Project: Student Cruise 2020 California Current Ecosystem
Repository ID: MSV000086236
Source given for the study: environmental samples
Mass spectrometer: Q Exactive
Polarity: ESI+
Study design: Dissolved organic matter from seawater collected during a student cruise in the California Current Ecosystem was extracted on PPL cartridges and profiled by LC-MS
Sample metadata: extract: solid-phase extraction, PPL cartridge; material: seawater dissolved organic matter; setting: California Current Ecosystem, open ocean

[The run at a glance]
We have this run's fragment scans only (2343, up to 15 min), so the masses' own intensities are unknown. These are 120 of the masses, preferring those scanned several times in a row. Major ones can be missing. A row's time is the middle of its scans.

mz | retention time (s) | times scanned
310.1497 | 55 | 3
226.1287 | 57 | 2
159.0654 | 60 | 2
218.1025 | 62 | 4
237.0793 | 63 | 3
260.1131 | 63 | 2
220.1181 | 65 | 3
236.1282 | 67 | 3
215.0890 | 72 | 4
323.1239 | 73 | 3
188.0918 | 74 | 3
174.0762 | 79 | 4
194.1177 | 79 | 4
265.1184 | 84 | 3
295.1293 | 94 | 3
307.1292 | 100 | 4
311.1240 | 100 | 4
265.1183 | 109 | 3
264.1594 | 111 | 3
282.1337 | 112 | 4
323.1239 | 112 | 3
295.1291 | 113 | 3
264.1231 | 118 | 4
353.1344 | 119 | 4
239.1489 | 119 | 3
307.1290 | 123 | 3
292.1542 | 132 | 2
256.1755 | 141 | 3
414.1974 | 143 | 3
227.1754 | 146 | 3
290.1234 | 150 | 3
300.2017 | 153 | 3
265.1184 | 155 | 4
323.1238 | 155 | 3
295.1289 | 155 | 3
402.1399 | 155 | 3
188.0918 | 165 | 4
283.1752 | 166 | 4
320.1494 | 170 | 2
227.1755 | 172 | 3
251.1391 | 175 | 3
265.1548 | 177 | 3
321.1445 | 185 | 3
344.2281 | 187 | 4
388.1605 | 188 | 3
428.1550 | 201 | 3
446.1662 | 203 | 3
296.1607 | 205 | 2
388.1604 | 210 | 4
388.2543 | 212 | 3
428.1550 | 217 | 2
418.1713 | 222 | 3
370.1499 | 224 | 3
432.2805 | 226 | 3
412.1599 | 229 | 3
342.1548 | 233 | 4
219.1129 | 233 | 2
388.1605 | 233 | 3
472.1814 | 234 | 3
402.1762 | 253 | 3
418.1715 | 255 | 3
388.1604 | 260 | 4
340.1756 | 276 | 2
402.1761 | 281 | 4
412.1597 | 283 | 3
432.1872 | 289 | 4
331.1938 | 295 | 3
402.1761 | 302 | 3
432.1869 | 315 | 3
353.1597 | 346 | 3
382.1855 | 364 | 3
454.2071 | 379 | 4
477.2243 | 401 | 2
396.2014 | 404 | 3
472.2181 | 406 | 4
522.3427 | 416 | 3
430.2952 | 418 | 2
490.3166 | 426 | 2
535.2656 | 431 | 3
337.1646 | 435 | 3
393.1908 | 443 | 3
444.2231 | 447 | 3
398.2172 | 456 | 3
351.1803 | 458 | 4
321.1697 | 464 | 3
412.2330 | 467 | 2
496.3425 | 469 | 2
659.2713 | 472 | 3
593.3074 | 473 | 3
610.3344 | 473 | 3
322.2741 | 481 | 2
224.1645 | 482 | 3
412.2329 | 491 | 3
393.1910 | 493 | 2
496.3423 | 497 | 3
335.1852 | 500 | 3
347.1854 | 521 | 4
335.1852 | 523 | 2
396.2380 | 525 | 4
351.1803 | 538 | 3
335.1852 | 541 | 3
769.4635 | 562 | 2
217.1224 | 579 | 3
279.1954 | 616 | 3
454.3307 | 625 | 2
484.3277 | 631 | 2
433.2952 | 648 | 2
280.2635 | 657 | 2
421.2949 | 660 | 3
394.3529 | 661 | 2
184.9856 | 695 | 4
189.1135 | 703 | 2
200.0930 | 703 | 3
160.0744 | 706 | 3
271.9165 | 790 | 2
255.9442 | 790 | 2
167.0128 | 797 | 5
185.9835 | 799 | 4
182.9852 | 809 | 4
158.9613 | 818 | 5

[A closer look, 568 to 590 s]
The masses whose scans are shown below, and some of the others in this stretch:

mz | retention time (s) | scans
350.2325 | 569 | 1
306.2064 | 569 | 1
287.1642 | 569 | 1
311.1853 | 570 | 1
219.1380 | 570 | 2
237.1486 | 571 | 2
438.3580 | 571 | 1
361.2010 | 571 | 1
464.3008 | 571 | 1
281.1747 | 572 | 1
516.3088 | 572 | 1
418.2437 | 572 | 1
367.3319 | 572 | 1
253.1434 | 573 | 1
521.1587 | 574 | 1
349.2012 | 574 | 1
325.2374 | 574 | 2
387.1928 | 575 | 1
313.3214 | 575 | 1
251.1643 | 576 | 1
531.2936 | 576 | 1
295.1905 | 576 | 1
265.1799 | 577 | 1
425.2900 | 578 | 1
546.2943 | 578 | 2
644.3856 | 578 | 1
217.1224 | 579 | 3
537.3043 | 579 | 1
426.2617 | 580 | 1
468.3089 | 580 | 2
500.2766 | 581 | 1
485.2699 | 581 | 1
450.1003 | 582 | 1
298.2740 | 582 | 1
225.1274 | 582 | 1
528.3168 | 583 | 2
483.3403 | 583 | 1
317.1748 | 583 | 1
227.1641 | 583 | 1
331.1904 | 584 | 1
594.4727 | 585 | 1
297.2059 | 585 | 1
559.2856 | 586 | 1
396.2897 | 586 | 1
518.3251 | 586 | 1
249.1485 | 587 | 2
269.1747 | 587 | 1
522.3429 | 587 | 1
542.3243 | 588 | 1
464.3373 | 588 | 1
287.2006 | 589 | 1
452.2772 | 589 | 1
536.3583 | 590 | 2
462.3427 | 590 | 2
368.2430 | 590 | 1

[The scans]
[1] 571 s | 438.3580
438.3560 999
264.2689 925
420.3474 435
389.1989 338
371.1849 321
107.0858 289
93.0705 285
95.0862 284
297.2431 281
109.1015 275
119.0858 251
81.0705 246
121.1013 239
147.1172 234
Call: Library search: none. No confident formula. By mass alone: 147.1172 C11H15+, 121.1013 C9H13+, 119.0858 C9H11+, 109.1015 C8H13+, 107.0858 C8H11+, 95.0862 C7H11+, 93.0705 C7H9+, 81.0705 C6H9+.

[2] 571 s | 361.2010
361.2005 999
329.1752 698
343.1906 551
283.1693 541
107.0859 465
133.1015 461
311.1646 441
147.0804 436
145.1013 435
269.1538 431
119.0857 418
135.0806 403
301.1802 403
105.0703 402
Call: The ion is C21H29O5+.
Peak assignments:
m/z 361.2005 C21H29O5+ precursor
m/z 329.1752 C20H25O4+ (loss of CH4O)
m/z 311.1646 C20H23O3+
m/z 301.1802 C19H25O3+ (loss of C2H4O2)
m/z 269.1538 C18H21O2+ (loss of C3H8O3)
m/z 147.0804 C10H11O+
m/z 135.0806 C9H11O+
m/z 119.0857 C9H11+
m/z 107.0859 C8H11+
m/z 105.0703 C8H9+

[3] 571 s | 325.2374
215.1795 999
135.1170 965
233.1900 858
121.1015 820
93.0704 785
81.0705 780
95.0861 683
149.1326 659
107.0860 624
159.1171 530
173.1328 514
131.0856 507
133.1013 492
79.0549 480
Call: Likely the lipid MG 16:3 (C19H32O4, [M+H]+).
Peak assignments:
m/z 233.1900 C16H25O+ (loss of C3H8O3)
m/z 215.1795 C16H23+
m/z 173.1328 C13H17+
m/z 159.1171 C12H15+
m/z 149.1326 C11H17+
m/z 135.1170 C10H15+
m/z 131.0856 C10H11+
m/z 121.1015 C9H13+
m/z 107.0860 C8H11+
m/z 95.0861 C7H11+
m/z 93.0704 C7H9+
m/z 81.0705 C6H9+
m/z 79.0549 C6H7+

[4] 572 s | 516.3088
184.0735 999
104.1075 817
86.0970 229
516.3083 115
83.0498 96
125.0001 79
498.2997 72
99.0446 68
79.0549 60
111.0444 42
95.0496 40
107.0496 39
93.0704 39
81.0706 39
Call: Lipid: LPC 18:4 (C26H46NO7P, [M+H]+).
Peak assignments:
m/z 516.3083 C26H47NO7P+ precursor
m/z 498.2997 C26H45NO6P+ (loss of H2O)
m/z 184.0735 C5H15NO4P+
m/z 125.0001 C2H6O4P+
m/z 111.0444 C6H7O2+
m/z 104.1075 C5H14NO+
m/z 99.0446 C5H7O2+
m/z 95.0496 C6H7O+
m/z 86.0970 C5H12N+
m/z 83.0498 C5H7O+
m/z 79.0549 C6H7+

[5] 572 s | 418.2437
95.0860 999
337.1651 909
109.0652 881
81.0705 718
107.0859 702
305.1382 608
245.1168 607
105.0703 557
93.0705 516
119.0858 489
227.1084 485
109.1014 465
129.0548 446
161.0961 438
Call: The ion is C20H36NO8+.
Peak assignments:
m/z 337.1651 C18H25O6+
m/z 227.1084 C15H15O2+
m/z 161.0961 C11H13O+
m/z 129.0548 C6H9O3+
m/z 119.0858 C9H11+
m/z 109.1014 C8H13+
m/z 109.0652 C7H9O+
m/z 107.0859 C8H11+
m/z 105.0703 C8H9+
m/z 95.0860 C7H11+
m/z 93.0705 C7H9+
m/z 81.0705 C6H9+

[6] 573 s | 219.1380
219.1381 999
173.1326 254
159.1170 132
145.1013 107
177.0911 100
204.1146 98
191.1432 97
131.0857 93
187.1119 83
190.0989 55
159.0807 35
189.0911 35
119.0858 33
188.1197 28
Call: The ion is C14H19O2+.
Peak assignments:
m/z 219.1381 C14H19O2+ precursor
m/z 204.1146 C13H16O2+•
m/z 191.1432 C13H19O+ (loss of CO)
m/z 190.0989 C12H14O2+•
m/z 189.0911 C12H13O2+ (loss of C2H6)
m/z 188.1197 C13H16O+•
m/z 187.1119 C13H15O+ (loss of CH4O)
m/z 177.0911 C11H13O2+ (loss of C3H6)
m/z 173.1326 C13H17+ (loss of CH2O2)
m/z 159.1170 C12H15+ (loss of C2H4O2)
m/z 159.0807 C11H11O+ (loss of C3H8O)
m/z 131.0857 C10H11+ (loss of C4H8O2)
m/z 119.0858 C9H11+

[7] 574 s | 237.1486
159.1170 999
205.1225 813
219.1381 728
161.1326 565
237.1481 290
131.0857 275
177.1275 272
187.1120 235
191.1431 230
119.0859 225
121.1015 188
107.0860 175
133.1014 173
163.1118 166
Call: C14H21O3+; most likely C14H20O3 as [M+H]+. No structure assigned.
Peak assignments:
m/z 237.1481 C14H21O3+ precursor
m/z 219.1381 C14H19O2+ (loss of H2O)
m/z 205.1225 C13H17O2+ (loss of CH4O)
m/z 191.1431 C13H19O+ (loss of CH2O2)
m/z 187.1120 C13H15O+
m/z 177.1275 C12H17O+ (loss of C2H4O2)
m/z 163.1118 C11H15O+ (loss of C3H6O2)
m/z 161.1326 C12H17+ (loss of C2H4O3)
m/z 159.1170 C12H15+ (loss of C2H6O3)
m/z 131.0857 C10H11+
m/z 121.1015 C9H13+
m/z 119.0859 C9H11+
m/z 107.0860 C8H11+

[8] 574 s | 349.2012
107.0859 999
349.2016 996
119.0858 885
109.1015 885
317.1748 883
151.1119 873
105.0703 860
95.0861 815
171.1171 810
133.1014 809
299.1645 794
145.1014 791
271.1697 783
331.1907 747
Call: C20H29O5+; most likely C20H28O5 as [M+H]+. No structure assigned.
Peak assignments:
m/z 349.2016 C20H29O5+ precursor
m/z 299.1645 C19H23O3+
m/z 271.1697 C18H23O2+ (loss of C2H6O3)
m/z 171.1171 C13H15+
m/z 151.1119 C10H15O+
m/z 119.0858 C9H11+
m/z 109.1015 C8H13+
m/z 107.0859 C8H11+
m/z 105.0703 C8H9+
m/z 95.0861 C7H11+

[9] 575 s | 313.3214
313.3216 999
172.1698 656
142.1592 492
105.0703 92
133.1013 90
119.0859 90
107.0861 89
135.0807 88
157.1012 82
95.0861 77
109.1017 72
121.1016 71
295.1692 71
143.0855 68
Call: C19H41N2O+; most likely C19H40N2O as [M+H]+. No structure assigned. Likely class: Carboxylic acids and derivatives.
Peak assignments:
m/z 313.3216 C19H41N2O+ precursor
m/z 172.1698 C10H22NO+
m/z 142.1592 C9H20N+
m/z 121.1016 C9H13+
m/z 119.0859 C9H11+
m/z 109.1017 C8H13+
m/z 107.0861 C8H11+
m/z 105.0703 C8H9+
m/z 95.0861 C7H11+

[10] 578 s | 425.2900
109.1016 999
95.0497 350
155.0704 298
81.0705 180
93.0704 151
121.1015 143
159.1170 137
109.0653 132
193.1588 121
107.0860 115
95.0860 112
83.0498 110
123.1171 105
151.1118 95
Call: C24H41O6+; most likely C24H40O6 as [M+H]+. No structure assigned.
Peak assignments:
m/z 193.1588 C13H21O+
m/z 159.1170 C12H15+
m/z 155.0704 C8H11O3+
m/z 151.1118 C10H15O+
m/z 123.1171 C9H15+
m/z 121.1015 C9H13+
m/z 109.1016 C8H13+
m/z 109.0653 C7H9O+
m/z 107.0860 C8H11+
m/z 95.0860 C7H11+
m/z 95.0497 C6H7O+
m/z 93.0704 C7H9+
m/z 83.0498 C5H7O+
m/z 81.0705 C6H9+

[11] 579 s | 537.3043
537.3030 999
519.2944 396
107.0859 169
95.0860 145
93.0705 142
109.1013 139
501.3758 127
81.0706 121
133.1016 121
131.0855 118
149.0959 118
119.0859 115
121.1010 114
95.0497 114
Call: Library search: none. Formula candidates: C27H46NaO9+ 0.47. By mass alone: 119.0859 C9H11+, 109.1013 C8H13+, 107.0859 C8H11+, 95.0860 C7H11+, 95.0497 C6H7O+, 93.0705 C7H9+, 81.0706 C6H9+.

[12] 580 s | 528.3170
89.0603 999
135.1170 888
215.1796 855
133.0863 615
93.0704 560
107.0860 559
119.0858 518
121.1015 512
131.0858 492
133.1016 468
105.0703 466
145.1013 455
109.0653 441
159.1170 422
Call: C27H46NO9+; most likely C27H42O9 as [M+NH4]+. No structure assigned.
Peak assignments:
m/z 215.1796 C16H23+
m/z 159.1170 C12H15+
m/z 135.1170 C10H15+
m/z 131.0858 C10H11+
m/z 121.1015 C9H13+
m/z 119.0858 C9H11+
m/z 109.0653 C7H9O+
m/z 107.0860 C8H11+
m/z 105.0703 C8H9+
m/z 93.0704 C7H9+
m/z 89.0603 C4H9O2+

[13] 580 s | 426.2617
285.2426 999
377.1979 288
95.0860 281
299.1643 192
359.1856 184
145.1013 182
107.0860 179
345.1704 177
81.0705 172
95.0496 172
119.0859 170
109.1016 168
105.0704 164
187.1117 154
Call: Fragments are those of a lysophosphatidylethanolamine. Mass fits LPE 14:0, C19H40NO7P, as [M+H]+.
Peak assignments:
m/z 187.1117 C13H15O+
m/z 119.0859 C9H11+
m/z 109.1016 C8H13+
m/z 107.0860 C8H11+
m/z 105.0704 C8H9+
m/z 95.0860 C7H11+
m/z 95.0496 C6H7O+
m/z 81.0705 C6H9+

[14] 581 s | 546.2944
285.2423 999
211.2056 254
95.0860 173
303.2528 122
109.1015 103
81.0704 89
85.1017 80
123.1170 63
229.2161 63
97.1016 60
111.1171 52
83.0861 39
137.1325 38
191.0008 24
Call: The ion is C23H48NO11S+.

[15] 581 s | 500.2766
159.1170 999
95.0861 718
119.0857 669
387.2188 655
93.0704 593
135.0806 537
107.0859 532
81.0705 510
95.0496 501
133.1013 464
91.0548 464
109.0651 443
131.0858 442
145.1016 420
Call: Lipid: LPE 20:5 (C25H42NO7P, [M+H]+).
Peak assignments:
m/z 159.1170 C12H15+
m/z 135.0806 C9H11O+
m/z 131.0858 C10H11+
m/z 119.0857 C9H11+
m/z 109.0651 C7H9O+
m/z 107.0859 C8H11+
m/z 95.0861 C7H11+
m/z 95.0496 C6H7O+
m/z 93.0704 C7H9+
m/z 91.0548 C7H7+
m/z 81.0705 C6H9+

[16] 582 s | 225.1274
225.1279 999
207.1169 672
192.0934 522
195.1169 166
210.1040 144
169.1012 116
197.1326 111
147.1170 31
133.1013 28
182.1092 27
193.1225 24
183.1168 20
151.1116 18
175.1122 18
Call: The ion is C16H17O+.
Peak assignments:
m/z 225.1279 C16H17O+ precursor
m/z 210.1040 C15H14O+•
m/z 207.1169 C16H15+ (loss of H2O)
m/z 197.1326 C15H17+ (loss of CO)
m/z 195.1169 C15H15+ (loss of CH2O)
m/z 192.0934 C15H12+•
m/z 169.1012 C13H13+ (loss of C3H4O)

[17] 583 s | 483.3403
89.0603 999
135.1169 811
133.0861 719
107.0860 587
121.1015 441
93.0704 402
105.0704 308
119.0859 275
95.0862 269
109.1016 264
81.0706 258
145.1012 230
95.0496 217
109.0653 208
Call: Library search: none. No confident formula. By mass alone: 135.1169 C10H15+, 121.1015 C9H13+, 119.0859 C9H11+, 109.1016 C8H13+, 109.0653 C7H9O+, 107.0860 C8H11+, 105.0704 C8H9+, 95.0862 C7H11+, 95.0496 C6H7O+, 93.0704 C7H9+, 89.0603 C4H9O2+, 81.0706 C6H9+. Commonly read as 89.0603 (polyethylene glycol unit), though other structures fit.

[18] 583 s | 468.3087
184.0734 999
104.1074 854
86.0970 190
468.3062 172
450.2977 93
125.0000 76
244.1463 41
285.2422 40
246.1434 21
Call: Fragments are those of a lysophosphatidylcholine. Mass fits LPC 14:0, C22H46NO7P, as [M+H]+.
Peak assignments:
m/z 468.3062 C22H47NO7P+ precursor
m/z 184.0734 C5H15NO4P+
m/z 125.0000 C2H6O4P+
m/z 104.1074 C5H14NO+
m/z 86.0970 C5H12N+

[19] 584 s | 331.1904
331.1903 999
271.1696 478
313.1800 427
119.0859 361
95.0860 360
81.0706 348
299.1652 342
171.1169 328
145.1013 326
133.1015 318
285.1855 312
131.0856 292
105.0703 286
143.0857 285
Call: The ion is C20H27O4+.
Peak assignments:
m/z 331.1903 C20H27O4+ precursor
m/z 299.1652 C19H23O3+ (loss of CH4O)
m/z 285.1855 C19H25O2+ (loss of CH2O2)
m/z 271.1696 C18H23O2+ (loss of C2H4O2)
m/z 171.1169 C13H15+
m/z 143.0857 C11H11+
m/z 131.0856 C10H11+
m/z 119.0859 C9H11+
m/z 105.0703 C8H9+
m/z 95.0860 C7H11+
m/z 81.0706 C6H9+

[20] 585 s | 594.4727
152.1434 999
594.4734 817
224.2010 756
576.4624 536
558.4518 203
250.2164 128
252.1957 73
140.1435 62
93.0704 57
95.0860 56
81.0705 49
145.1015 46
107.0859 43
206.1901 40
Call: The ion is C35H64NO6+.
Peak assignments:
m/z 594.4734 C35H64NO6+ precursor
m/z 224.2010 C14H26NO+
m/z 152.1434 C10H18N+
m/z 140.1435 C9H18N+
m/z 107.0859 C8H11+
m/z 95.0860 C7H11+
m/z 93.0704 C7H9+
m/z 81.0705 C6H9+

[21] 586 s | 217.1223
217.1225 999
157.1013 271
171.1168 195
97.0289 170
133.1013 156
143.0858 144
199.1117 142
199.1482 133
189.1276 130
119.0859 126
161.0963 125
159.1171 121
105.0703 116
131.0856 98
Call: The ion is C14H17O2+.
Peak assignments:
m/z 217.1225 C14H17O2+ precursor
m/z 199.1117 C14H15O+ (loss of H2O)
m/z 189.1276 C13H17O+ (loss of CO)
m/z 171.1168 C13H15+ (loss of CH2O2)
m/z 161.0963 C11H13O+ (loss of C3H4O)
m/z 159.1171 C12H15+ (loss of C2H2O2)
m/z 157.1013 C12H13+ (loss of C2H4O2)
m/z 143.0858 C11H11+ (loss of C3H6O2)
m/z 131.0856 C10H11+ (loss of C4H6O2)
m/z 119.0859 C9H11+ (loss of C5H6O2)
m/z 105.0703 C8H9+
m/z 97.0289 C5H5O2+

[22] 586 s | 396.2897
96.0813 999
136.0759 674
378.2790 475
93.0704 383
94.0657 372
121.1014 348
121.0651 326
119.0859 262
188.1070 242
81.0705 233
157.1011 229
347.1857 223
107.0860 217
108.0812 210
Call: The ion is C26H38NO2+.
Peak assignments:
m/z 188.1070 C12H14NO+
m/z 157.1011 C12H13+
m/z 136.0759 C8H10NO+
m/z 121.1014 C9H13+
m/z 121.0651 C8H9O+
m/z 119.0859 C9H11+
m/z 108.0812 C7H10N+
m/z 107.0860 C8H11+
m/z 96.0813 C6H10N+
m/z 94.0657 C6H8N+
m/z 93.0704 C7H9+
m/z 81.0705 C6H9+

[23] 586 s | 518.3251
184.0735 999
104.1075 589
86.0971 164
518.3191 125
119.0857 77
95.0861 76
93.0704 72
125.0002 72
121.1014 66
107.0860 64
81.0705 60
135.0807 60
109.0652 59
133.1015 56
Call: Lipid: LPC 18:3 (C26H48NO7P, [M+H]+).
Peak assignments:
m/z 184.0735 C5H15NO4P+
m/z 135.0807 C9H11O+
m/z 125.0002 C2H6O4P+
m/z 121.1014 C9H13+
m/z 119.0857 C9H11+
m/z 109.0652 C7H9O+
m/z 107.0860 C8H11+
m/z 104.1075 C5H14NO+
m/z 95.0861 C7H11+
m/z 93.0704 C7H9+
m/z 86.0971 C5H12N+
m/z 81.0705 C6H9+

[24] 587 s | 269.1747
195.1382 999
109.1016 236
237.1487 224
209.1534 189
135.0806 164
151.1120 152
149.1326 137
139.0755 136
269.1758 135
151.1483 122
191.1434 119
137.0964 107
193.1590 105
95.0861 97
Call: C15H25O4+; most likely C15H24O4 as [M+H]+. No structure assigned.
Peak assignments:
m/z 269.1758 C15H25O4+ precursor
m/z 237.1487 C14H21O3+ (loss of CH4O)
m/z 195.1382 C12H19O2+ (loss of C3H6O2)
m/z 193.1590 C13H21O+ (loss of C2H4O3)
m/z 191.1434 C13H19O+ (loss of C2H6O3)
m/z 151.1483 C11H19+
m/z 151.1120 C10H15O+
m/z 149.1326 C11H17+
m/z 139.0755 C8H11O2+
m/z 137.0964 C9H13O+
m/z 135.0806 C9H11O+
m/z 109.1016 C8H13+
m/z 95.0861 C7H11+

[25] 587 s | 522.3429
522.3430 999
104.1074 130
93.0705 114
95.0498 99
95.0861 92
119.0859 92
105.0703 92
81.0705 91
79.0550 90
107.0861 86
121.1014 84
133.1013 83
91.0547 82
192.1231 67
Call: The ion is C29H48NO7+.
Peak assignments:
m/z 522.3430 C29H48NO7+ precursor
m/z 192.1231 C8H18NO4+
m/z 121.1014 C9H13+
m/z 119.0859 C9H11+
m/z 107.0861 C8H11+
m/z 105.0703 C8H9+
m/z 104.1074 C5H14NO+
m/z 95.0861 C7H11+
m/z 95.0498 C6H7O+
m/z 93.0705 C7H9+
m/z 91.0547 C7H7+
m/z 81.0705 C6H9+
m/z 79.0550 C6H7+

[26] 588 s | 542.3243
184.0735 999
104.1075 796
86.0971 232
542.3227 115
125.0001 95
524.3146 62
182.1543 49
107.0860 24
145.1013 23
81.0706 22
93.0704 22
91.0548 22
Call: Level 3: LPC 20:5 | C28H48NO7P | [M+H]+. The chain is known only by its carbons and double bonds.
Peak assignments:
m/z 542.3227 C28H49NO7P+ precursor
m/z 524.3146 C28H47NO6P+ (loss of H2O)
m/z 184.0735 C5H15NO4P+
m/z 182.1543 C11H20NO+
m/z 125.0001 C2H6O4P+
m/z 104.1075 C5H14NO+
m/z 86.0971 C5H12N+

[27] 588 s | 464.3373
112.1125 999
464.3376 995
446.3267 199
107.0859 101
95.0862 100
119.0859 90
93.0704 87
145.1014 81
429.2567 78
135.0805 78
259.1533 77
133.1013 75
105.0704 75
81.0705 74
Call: Ion formula probably C27H46NO5+.
Peak assignments:
m/z 464.3376 C27H46NO5+ precursor
m/z 135.0805 C9H11O+
m/z 119.0859 C9H11+
m/z 112.1125 C7H14N+
m/z 107.0859 C8H11+
m/z 105.0704 C8H9+
m/z 95.0862 C7H11+
m/z 93.0704 C7H9+
m/z 81.0705 C6H9+

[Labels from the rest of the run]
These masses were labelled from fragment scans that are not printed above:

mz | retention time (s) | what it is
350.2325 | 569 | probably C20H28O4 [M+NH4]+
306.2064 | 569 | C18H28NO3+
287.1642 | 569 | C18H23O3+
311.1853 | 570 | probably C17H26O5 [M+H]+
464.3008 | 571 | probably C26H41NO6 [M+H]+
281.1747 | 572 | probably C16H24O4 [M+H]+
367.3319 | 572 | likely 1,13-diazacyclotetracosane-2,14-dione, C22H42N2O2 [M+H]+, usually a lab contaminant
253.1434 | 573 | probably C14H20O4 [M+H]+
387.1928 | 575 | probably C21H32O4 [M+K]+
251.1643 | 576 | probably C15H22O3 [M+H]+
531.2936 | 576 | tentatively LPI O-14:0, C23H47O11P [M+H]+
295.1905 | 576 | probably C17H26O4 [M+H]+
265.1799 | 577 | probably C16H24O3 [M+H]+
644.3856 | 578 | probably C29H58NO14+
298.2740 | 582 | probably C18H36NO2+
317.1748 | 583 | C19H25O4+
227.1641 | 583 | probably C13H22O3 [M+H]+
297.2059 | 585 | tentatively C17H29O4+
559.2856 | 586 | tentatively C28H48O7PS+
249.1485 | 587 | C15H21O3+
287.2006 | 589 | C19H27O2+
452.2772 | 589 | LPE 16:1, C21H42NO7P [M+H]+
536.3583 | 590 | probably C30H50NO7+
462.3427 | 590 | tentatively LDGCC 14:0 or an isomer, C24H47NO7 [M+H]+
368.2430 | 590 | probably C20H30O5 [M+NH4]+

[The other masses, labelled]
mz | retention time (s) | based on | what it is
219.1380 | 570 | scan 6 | C14H19O2+
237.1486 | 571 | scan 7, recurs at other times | probably C14H20O3 [M+H]+ (perhaps background, or a peak's tail)
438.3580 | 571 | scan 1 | unknown
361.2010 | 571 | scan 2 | C21H29O5+
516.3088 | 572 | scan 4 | LPC 18:4, C26H46NO7P [M+H]+
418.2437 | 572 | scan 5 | C20H36NO8+
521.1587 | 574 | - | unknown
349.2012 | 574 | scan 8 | probably C20H28O5 [M+H]+
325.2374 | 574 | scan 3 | likely MG 16:3, C19H32O4 [M+H]+
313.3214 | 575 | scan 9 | probably C19H40N2O [M+H]+
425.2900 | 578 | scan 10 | probably C24H40O6 [M+H]+
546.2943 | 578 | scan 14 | probably C23H48NO11S+
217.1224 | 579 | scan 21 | C14H17O2+
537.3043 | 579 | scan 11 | unknown
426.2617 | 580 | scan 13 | LPE 14:0, C19H40NO7P [M+H]+
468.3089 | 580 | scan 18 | LPC 14:0, C22H46NO7P [M+H]+
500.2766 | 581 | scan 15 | LPE 20:5, C25H42NO7P [M+H]+
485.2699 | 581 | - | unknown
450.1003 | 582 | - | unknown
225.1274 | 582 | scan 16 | C16H17O+
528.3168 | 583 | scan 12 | probably C27H42O9 [M+NH4]+
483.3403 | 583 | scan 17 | unknown
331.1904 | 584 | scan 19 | C20H27O4+
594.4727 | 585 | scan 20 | C35H64NO6+
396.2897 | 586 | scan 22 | C26H38NO2+
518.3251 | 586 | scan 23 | LPC 18:3, C26H48NO7P [M+H]+
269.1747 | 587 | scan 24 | probably C15H24O4 [M+H]+
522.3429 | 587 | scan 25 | C29H48NO7+
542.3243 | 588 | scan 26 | LPC 20:5, C28H48NO7P [M+H]+
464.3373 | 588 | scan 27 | tentatively C27H46NO5+